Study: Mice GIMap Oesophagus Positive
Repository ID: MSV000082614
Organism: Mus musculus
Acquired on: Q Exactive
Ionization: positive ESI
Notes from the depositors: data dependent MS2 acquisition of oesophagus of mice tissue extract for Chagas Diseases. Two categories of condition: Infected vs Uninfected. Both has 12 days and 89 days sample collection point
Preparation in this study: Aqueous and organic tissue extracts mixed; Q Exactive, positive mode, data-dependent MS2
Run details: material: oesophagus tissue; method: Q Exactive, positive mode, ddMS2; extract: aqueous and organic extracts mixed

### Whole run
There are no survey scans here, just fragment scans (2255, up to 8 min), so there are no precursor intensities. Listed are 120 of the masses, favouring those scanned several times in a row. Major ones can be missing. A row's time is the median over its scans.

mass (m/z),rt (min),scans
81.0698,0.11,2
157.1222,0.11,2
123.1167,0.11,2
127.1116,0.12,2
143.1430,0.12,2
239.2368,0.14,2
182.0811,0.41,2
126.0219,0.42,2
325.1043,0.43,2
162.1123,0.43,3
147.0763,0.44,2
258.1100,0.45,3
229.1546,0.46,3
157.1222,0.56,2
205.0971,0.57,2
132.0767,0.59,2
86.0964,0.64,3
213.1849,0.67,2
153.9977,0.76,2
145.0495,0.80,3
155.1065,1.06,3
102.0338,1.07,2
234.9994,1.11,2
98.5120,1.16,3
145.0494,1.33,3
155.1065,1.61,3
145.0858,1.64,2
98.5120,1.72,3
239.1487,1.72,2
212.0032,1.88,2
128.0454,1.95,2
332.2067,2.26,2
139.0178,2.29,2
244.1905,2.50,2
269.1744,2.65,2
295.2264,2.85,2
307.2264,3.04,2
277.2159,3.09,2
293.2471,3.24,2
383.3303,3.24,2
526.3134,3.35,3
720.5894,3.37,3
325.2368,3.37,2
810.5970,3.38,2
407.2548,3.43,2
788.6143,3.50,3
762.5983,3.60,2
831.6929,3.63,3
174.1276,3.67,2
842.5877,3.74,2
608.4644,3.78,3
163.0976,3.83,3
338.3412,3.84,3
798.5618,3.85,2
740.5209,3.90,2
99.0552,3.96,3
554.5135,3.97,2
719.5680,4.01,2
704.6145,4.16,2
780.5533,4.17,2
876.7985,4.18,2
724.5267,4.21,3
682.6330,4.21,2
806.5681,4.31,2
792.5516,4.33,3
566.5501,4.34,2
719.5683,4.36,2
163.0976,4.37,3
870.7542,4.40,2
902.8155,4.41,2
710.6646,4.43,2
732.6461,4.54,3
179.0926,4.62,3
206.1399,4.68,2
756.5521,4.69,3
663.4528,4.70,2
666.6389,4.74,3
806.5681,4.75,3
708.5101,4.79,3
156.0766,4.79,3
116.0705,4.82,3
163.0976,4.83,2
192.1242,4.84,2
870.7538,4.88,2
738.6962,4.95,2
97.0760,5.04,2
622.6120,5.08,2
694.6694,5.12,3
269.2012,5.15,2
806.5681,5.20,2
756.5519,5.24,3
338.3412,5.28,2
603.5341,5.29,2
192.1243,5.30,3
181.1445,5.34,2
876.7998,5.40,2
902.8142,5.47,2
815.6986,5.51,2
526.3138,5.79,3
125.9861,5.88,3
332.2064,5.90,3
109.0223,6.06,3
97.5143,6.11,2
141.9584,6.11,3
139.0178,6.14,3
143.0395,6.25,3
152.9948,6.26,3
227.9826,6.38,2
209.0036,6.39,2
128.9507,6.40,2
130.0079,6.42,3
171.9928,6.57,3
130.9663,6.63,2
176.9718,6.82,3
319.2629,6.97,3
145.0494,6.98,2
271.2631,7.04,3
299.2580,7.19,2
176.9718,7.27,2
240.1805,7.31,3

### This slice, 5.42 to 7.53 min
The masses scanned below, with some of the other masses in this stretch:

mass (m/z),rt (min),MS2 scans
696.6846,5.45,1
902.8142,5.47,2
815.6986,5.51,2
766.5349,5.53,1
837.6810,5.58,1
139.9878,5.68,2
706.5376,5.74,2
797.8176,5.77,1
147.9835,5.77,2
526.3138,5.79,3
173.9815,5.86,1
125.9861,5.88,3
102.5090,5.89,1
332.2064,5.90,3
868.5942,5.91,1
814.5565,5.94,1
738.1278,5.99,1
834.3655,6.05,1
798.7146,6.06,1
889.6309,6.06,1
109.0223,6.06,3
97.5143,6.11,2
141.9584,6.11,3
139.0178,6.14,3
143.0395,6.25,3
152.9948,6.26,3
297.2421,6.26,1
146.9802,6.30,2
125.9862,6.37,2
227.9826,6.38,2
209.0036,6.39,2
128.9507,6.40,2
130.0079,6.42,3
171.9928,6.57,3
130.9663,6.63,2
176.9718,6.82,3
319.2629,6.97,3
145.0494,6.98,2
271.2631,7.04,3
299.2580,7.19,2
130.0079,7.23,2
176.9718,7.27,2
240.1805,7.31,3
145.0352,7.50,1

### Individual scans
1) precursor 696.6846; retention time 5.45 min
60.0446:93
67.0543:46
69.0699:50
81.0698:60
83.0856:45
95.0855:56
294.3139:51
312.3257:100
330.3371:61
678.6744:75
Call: Likely the lipid Cer 44:0;O3 (C44H89NO4, [M+H]+). (p = 0.76).
Peaks: 60.0446: C2H6NO+ | 67.0543: C5H7+ | 69.0699: C5H9+ | 81.0698: C6H9+ | 83.0856: C6H11+ | 95.0855: C7H11+ | 312.3257: C20H42NO+ | 330.3371: C20H44NO2+ | 678.6744: C44H88NO3+ (loss of H2O)

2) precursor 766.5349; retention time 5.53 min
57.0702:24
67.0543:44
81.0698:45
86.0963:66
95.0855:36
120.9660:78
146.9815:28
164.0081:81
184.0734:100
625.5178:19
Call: Ion formula C43H77NO8P+; adduct and structure open. (p = 0.96). Likely class: Glycerophospholipids. A better scan would help confirm this.
Peaks: 57.0702: C4H9+ | 67.0543: C5H7+ | 81.0698: C6H9+ | 86.0963: C5H12N+ | 95.0855: C7H11+ | 184.0734: C5H15NO4P+ | 625.5178: C41H69O4+ (loss of C2H8NO4P)

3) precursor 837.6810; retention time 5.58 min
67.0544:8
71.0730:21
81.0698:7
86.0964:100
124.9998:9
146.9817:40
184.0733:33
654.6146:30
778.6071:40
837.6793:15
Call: Likely the lipid SM 42:1;O2 (C47H95N2O6P, [M+Na]+). This ion alone may not settle the call. (p = 0.85).
Peaks: 67.0544: C5H7+ | 81.0698: C6H9+ | 86.0964: C5H12N+ | 146.9817: C2H5NaO4P+ | 654.6146: C42H81NNaO2+ (loss of C5H14NO4P) | 778.6071: C44H86NNaO6P+ (loss of C3H9N) | 837.6793: C47H95N2NaO6P+ precursor

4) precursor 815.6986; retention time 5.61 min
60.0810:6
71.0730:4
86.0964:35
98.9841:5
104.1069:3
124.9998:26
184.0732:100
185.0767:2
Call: Comes out with scan 3, and the two masses fit one molecule, C47H95N2O6P, as [M+Na]+ there and [M+H]+ here. SM 42:1;O2, C47H95N2O6P, [M+H]+; sphingomyelin by its class-specific fragments.
Peaks: 60.0810: C3H10N+ | 86.0964: C5H12N+ | 98.9841: H4O4P+ | 124.9998: C2H6O4P+ | 184.0732: C5H15NO4P+

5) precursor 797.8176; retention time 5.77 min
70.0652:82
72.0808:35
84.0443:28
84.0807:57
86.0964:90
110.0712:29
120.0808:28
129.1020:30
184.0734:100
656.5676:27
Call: Small ions: 129.1020 C6H13N2O+, 120.0808 C8H10N+, 110.0712 C5H8N3+, 86.0964 C5H12N+, 84.0807 C5H10N+, 84.0443 C4H6NO+, 72.0808 C4H10N+, 70.0652 C4H8N+.

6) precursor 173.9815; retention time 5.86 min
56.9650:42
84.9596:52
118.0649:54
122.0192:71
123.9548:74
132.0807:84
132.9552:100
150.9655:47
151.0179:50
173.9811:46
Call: Unknown.

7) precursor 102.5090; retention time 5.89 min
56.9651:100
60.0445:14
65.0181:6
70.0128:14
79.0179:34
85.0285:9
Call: Not annotated.

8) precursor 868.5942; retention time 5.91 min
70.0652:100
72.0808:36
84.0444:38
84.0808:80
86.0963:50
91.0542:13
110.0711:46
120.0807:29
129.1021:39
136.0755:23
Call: Small ions: 136.0755 C8H10NO+, 129.1021 C6H13N2O+, 120.0807 C8H10N+, 110.0711 C5H8N3+, 91.0542 C7H7+, 86.0963 C5H12N+, 84.0808 C5H10N+, 84.0444 C4H6NO+, 72.0808 C4H10N+, 70.0652 C4H8N+.

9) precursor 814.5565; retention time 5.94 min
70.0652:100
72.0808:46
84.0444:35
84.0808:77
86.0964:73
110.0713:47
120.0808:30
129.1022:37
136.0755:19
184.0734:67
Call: Small ions: 136.0755 C8H10NO+, 129.1022 C6H13N2O+, 120.0808 C8H10N+, 110.0713 C5H8N3+, 86.0964 C5H12N+, 84.0808 C5H10N+, 84.0444 C4H6NO+, 72.0808 C4H10N+, 70.0652 C4H8N+.

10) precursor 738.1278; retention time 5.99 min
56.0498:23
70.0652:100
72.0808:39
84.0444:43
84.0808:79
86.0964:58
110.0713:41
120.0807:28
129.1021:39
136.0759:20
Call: Small ions: 136.0759 C8H10NO+, 129.1021 C6H13N2O+, 120.0807 C8H10N+, 110.0713 C5H8N3+, 86.0964 C5H12N+, 84.0808 C5H10N+, 84.0444 C4H6NO+, 72.0808 C4H10N+, 70.0652 C4H8N+, 56.0498 C3H6N+.

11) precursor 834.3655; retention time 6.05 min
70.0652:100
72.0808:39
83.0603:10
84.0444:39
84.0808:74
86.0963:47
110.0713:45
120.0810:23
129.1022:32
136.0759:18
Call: Small ions: 136.0759 C8H10NO+, 129.1022 C6H13N2O+, 120.0810 C8H10N+, 110.0713 C5H8N3+, 86.0963 C5H12N+, 84.0808 C5H10N+, 84.0444 C4H6NO+, 83.0603 C4H7N2+, 72.0808 C4H10N+, 70.0652 C4H8N+.

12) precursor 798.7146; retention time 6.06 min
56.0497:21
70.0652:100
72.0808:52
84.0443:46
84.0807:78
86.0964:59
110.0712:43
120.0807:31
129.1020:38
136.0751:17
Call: Small ions: 136.0751 C8H10NO+, 129.1020 C6H13N2O+, 120.0807 C8H10N+, 110.0712 C5H8N3+, 86.0964 C5H12N+, 84.0807 C5H10N+, 84.0443 C4H6NO+, 72.0808 C4H10N+, 70.0652 C4H8N+, 56.0497 C3H6N+.

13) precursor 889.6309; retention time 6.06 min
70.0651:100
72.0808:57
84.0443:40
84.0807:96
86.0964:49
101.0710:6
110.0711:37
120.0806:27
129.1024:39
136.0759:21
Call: Small ions: 136.0759 C8H10NO+, 129.1024 C6H13N2O+, 120.0806 C8H10N+, 110.0711 C5H8N3+, 101.0710 C4H9N2O+, 86.0964 C5H12N+, 84.0807 C5H10N+, 84.0443 C4H6NO+, 72.0808 C4H10N+, 70.0651 C4H8N+.

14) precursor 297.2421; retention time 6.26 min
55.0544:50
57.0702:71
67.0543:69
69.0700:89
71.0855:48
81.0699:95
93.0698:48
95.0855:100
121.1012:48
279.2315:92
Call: Likely the lipid FA 18:2;O (C18H32O3, [M+H]+). (p = 0.79).
Peaks: 55.0544: C4H7+ | 57.0702: C4H9+ | 67.0543: C5H7+ | 69.0700: C5H9+ | 71.0855: C5H11+ | 81.0699: C6H9+ | 93.0698: C7H9+ | 95.0855: C7H11+ | 121.1012: C9H13+ (loss of C9H20O3) | 279.2315: C18H31O2+ (loss of H2O)

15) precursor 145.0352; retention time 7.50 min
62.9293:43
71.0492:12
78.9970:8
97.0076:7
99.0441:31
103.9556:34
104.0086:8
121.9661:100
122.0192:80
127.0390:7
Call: Small ions: 99.0441 C5H7O2+, 71.0492 C4H7O+.

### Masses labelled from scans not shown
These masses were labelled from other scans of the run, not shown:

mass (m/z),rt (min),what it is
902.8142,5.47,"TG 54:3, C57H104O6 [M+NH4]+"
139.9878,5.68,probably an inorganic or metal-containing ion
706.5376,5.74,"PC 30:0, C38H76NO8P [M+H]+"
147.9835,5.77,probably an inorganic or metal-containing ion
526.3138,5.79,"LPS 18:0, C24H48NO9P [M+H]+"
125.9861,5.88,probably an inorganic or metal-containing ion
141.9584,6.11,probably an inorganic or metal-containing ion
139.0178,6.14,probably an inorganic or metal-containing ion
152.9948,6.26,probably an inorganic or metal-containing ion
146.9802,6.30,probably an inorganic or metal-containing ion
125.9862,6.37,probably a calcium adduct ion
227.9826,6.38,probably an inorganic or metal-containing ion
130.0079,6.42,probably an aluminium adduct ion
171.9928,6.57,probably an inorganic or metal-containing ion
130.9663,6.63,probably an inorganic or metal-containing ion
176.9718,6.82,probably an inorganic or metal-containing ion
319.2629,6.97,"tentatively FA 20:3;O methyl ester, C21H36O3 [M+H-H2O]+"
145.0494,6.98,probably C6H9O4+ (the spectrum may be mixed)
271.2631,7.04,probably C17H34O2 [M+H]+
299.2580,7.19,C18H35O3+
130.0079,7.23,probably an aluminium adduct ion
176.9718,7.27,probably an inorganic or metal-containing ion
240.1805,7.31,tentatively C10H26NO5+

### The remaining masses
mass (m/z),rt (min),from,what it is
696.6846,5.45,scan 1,"likely Cer 44:0;O3, C44H89NO4 [M+H]+"
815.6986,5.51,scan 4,"SM 42:1;O2, C47H95N2O6P [M+H]+"
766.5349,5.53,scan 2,probably C43H77NO8P+
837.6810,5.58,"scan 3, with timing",probably [M+Na]+ of the molecule that gives 815.6986 (SM 42:1;O2)
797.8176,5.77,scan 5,unassigned
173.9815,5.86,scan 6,unassigned
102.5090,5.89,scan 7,unassigned
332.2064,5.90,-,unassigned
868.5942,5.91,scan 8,unassigned
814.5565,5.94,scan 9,unassigned
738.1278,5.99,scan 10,unassigned
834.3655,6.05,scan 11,unassigned
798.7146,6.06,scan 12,unassigned
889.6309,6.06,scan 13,unassigned
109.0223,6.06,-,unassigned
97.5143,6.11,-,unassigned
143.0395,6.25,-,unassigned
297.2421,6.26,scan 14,"likely FA 18:2;O, C18H32O3 [M+H]+"
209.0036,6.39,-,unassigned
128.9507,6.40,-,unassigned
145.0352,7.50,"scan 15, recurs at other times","unassigned (perhaps background, or a peak's tail)"

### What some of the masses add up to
- At 5.51 min, 2 masses probably come from one molecule, SM 42:1;O2 (C47H95N2O6P): 815.6986 [M+H]+ and 837.6810 [M+Na]+.